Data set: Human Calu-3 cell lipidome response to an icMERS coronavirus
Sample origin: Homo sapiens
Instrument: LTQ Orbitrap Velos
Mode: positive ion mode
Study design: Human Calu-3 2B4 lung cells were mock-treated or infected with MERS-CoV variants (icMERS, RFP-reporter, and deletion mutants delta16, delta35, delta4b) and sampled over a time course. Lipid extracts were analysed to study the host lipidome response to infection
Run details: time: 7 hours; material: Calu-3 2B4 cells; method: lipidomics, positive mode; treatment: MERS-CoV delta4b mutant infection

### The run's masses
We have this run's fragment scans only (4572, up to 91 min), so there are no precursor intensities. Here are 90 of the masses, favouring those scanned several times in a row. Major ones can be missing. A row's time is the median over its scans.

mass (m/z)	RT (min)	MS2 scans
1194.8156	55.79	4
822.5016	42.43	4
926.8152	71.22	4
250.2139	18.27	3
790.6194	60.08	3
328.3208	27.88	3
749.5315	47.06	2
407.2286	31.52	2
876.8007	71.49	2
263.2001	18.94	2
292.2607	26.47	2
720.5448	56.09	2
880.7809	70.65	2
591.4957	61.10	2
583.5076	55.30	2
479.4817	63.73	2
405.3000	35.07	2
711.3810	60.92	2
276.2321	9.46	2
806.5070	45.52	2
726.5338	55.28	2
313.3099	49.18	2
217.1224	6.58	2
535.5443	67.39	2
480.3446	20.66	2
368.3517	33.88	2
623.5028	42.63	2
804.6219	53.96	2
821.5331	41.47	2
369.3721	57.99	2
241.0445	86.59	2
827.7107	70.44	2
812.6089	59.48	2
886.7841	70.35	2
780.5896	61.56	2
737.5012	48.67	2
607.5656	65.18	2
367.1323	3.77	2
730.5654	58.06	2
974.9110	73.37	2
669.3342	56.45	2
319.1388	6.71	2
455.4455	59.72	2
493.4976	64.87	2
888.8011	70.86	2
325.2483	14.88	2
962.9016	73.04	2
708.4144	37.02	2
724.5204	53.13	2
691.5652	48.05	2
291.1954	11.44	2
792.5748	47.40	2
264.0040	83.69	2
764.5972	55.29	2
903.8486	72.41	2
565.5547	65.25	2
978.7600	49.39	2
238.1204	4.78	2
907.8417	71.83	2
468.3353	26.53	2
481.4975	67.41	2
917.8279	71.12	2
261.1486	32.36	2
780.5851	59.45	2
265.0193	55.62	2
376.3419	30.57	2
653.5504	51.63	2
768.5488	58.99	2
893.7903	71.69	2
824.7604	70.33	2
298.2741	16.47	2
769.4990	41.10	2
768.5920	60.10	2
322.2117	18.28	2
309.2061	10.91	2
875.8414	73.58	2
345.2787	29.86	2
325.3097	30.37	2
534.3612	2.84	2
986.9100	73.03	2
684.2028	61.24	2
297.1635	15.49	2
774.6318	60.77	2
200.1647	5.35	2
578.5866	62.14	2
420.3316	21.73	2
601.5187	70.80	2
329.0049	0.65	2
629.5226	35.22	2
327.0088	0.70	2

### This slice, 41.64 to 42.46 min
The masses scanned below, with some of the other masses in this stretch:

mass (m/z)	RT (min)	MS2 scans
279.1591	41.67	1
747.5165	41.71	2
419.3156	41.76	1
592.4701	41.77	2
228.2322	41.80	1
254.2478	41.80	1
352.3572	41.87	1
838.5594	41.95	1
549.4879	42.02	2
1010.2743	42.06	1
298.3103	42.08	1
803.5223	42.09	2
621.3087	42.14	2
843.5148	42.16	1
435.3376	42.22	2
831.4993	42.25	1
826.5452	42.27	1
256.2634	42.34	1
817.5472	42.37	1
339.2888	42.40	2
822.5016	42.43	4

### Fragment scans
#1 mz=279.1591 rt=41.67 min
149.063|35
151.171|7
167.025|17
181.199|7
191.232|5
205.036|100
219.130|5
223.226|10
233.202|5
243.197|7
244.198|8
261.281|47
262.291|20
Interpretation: Ion formula C16H23O4+; adduct and structure open. This scan alone may not settle the call. Much of the strong signal is not assigned to this ion.

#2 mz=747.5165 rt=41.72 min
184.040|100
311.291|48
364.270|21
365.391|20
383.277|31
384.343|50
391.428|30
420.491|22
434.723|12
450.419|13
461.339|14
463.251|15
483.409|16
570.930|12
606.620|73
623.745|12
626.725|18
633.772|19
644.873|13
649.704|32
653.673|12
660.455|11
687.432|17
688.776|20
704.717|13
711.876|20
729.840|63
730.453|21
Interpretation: Ion formula probably C40H76O10P+. Another ion of the same compound would help confirm this. Much of the strong signal is not assigned to this ion.

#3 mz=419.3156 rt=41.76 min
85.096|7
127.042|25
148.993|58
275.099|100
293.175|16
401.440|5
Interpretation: Ion formula C26H43O4+; adduct and structure open. This scan alone may not settle the call. Much of the strong signal is not assigned to this ion.

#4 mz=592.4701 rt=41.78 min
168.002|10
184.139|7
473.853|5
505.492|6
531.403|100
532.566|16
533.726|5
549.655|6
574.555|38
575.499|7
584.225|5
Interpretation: Likely formula C32H66NO6P ([M+H]+, ion C32H67NO6P+). Class: Glycerophospholipids. This scan alone may not settle the call.

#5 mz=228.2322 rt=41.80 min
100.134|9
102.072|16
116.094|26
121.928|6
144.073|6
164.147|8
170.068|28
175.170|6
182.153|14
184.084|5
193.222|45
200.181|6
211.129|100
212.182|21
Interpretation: Ion formula probably C14H30NO+. This scan alone may not settle the call. Much of the strong signal is not assigned to this ion.

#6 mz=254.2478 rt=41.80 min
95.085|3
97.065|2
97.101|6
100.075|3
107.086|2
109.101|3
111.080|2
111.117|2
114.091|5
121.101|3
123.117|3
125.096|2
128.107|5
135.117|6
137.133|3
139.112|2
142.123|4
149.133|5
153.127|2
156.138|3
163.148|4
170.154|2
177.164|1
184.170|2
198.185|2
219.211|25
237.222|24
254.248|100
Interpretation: A weak lead: FA 16:1 amide, C16H31NO, [M+H]+.
Peaks:
95.085 = C7H11+
97.065 = C6H9O+
97.101 = C7H13+
100.075 = C5H10NO+
107.086 = C8H11+
109.101 = C8H13+
111.080 = C7H11O+
111.117 = C8H15+
114.091 = C6H12NO+
121.101 = C9H13+
123.117 = C9H15+
125.096 = C8H13O+
128.107 = C7H14NO+
135.117 = C10H15+
137.133 = C10H17+
139.112 = C9H15O+
142.123 = C8H16NO+
153.127 = C10H17O+
156.138 = C9H18NO+
170.154 = C10H20NO+
177.164 = C13H21+
184.170 = C11H22NO+
198.185 = C12H24NO+
219.211 = C16H27+
237.222 = C16H29O+
254.248 = precursor

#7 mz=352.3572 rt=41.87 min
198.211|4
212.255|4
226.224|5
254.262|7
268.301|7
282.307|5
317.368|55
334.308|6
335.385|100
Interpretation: Ion formula C23H46NO+; adduct and structure open. This scan alone may not settle the call. Much of the strong signal is not assigned to this ion.

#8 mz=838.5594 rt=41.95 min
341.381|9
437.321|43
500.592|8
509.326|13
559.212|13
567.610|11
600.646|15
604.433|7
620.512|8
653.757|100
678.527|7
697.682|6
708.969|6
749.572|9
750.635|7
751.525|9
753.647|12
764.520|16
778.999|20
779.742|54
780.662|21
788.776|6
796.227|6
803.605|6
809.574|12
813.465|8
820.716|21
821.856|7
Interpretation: Ion formula probably C46H81NO10P+. This scan alone may not settle the call. Much of the strong signal is not assigned to this ion.

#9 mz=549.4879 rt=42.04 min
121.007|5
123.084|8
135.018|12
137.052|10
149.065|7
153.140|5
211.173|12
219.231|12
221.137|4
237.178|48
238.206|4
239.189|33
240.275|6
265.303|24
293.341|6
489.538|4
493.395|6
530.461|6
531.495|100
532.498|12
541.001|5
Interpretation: Ion formula C35H65O4+; adduct and structure open. This scan alone may not settle the call. Much of the strong signal is not assigned to this ion.

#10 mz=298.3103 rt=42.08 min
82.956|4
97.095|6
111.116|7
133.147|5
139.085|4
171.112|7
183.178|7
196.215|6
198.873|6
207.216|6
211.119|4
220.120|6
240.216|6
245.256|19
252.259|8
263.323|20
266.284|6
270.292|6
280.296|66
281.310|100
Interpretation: Ion formula C19H40NO+; adduct and structure open.

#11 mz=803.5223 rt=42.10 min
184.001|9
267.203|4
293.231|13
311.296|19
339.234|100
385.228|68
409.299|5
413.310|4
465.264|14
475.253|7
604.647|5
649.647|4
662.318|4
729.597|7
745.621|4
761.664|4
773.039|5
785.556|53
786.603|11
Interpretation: Ion formula probably C46H76O9P+. This scan alone may not settle the call.

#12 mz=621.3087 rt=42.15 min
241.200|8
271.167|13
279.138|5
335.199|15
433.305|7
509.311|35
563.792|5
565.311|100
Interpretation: Ion formula C33H51O7P2+; adduct and structure open. This scan alone may not settle the call. Much of the strong signal is not assigned to this ion.

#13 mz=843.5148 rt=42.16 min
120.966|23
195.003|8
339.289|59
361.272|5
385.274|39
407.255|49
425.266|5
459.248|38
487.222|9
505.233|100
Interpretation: Ion formula probably C46H77NaO10P+.
Peaks:
195.003 = C3H9NaO6P+
339.289 = C21H39O3+
361.272 = C21H38NaO3+
385.274 = C25H37O3+
459.248 = C21H41NaO7P+
487.222 = C25H37NaO6P+
505.233 = C25H39NaO7P+

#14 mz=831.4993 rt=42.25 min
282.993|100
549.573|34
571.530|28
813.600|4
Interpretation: Ion formula probably C48H72NaO10+. This scan alone may not settle the call. Much of the strong signal is not assigned to this ion.

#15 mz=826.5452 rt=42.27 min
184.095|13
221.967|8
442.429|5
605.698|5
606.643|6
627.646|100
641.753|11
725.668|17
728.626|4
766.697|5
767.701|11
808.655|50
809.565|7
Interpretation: Ion formula probably C48H76NO10+. Another ion of the same compound would help confirm this. Much of the strong signal is not assigned to this ion.

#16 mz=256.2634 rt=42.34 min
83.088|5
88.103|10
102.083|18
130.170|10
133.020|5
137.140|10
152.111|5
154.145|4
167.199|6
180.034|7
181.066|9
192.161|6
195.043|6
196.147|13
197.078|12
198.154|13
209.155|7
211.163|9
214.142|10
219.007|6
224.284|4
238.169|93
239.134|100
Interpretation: Ion formula probably C16H34NO+. This scan alone may not settle the call.

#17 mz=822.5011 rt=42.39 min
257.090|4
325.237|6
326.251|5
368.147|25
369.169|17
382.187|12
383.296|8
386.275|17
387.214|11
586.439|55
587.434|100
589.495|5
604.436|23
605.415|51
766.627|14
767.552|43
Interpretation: Likely formula C48H69N3O7 ([M+Na]+, ion C48H69N3NaO7+). This scan alone may not settle the call.
Possible structures for C48H69N3O7 [M+Na]+ (probability):
CC(C)(C)c1cc(Cn2c(=O)n(Cc3cc(C(C)(C)C)c(O)c(C(C)(C)C)c3)c(=O)n(Cc3cc(C(C)(C)C)c(O)c(C(C)(C)CO)c3)c2=O)cc(C(C)(C)C)c1O (in silico) (0.05)
CC(C)(C)c1cc(Cn2c(=O)n(Cc3cc(C(C)(C)C)c(O)c(C(C)(C)C)c3)c(=O)n(C(O)c3cc(C(C)(C)C)c(O)c(C(C)(C)C)c3)c2=O)cc(C(C)(C)C)c1O (in silico) (0.03)
CC(C)(C)c1cc(Cn2c(=O)n(Cc3cc(C(C)(C)C)c(O)c(C(C)(C)C)c3)c(=O)n(Cc3cc(C(C)(C)C)c(O)c(C(C)(C)C)c3O)c2=O)cc(C(C)(C)C)c1O (in silico) (0.03)
not listed (0.89)
Peaks:
257.090 = C12H14N2NaO3+
325.237 = C19H33O4+
382.187 = C19H28NO7+
383.296 = C26H39O2+

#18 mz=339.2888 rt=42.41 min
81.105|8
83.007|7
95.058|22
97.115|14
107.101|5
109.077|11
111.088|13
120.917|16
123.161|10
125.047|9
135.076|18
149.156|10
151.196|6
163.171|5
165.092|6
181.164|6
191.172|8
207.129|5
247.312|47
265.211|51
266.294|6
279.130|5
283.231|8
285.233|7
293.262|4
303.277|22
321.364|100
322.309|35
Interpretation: Ion formula probably C21H39O3+. This scan alone may not settle the call. Much of the strong signal is not assigned to this ion.

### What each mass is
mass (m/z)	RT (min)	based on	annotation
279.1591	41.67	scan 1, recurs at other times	probably C16H23O4+ (the spectrum may be mixed) (perhaps background, or a peak's tail)
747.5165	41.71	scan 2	tentatively C40H76O10P+ (the spectrum may be mixed)
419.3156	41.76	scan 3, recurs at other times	probably C26H43O4+ (the spectrum may be mixed) (perhaps background, or a peak's tail)
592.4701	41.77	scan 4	probably C32H66NO6P [M+H]+
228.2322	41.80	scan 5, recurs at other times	tentatively C14H30NO+ (the spectrum may be mixed) (perhaps background, or a peak's tail)
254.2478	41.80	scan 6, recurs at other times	tentatively FA 16:1 amide, C16H31NO [M+H]+ (perhaps background, or a peak's tail)
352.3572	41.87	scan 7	probably C23H46NO+ (the spectrum may be mixed)
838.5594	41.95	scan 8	tentatively C46H81NO10P+ (the spectrum may be mixed)
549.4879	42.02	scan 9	probably C35H65O4+ (the spectrum may be mixed)
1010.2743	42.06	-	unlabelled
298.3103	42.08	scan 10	probably C19H40NO+
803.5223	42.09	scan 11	tentatively C46H76O9P+
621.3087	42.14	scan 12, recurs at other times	probably C33H51O7P2+ (the spectrum may be mixed) (perhaps background, or a peak's tail)
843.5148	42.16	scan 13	tentatively C46H77NaO10P+
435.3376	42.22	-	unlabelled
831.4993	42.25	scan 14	tentatively C48H72NaO10+ (the spectrum may be mixed)
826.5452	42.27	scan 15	tentatively C48H76NO10+ (the spectrum may be mixed)
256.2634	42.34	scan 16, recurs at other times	tentatively C16H34NO+ (perhaps background, or a peak's tail)
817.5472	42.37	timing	probably [M+NH4]+ of the molecule that gives 822.5016 (C48H69N3O7)
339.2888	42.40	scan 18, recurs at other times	tentatively C21H39O3+ (the spectrum may be mixed) (perhaps background, or a peak's tail)
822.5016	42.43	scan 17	probably C48H69N3O7 [M+Na]+

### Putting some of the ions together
- At 42.43 min, 2 masses probably come from one molecule, C48H69N3O7: 822.5016 [M+Na]+ and 817.5472 [M+NH4]+.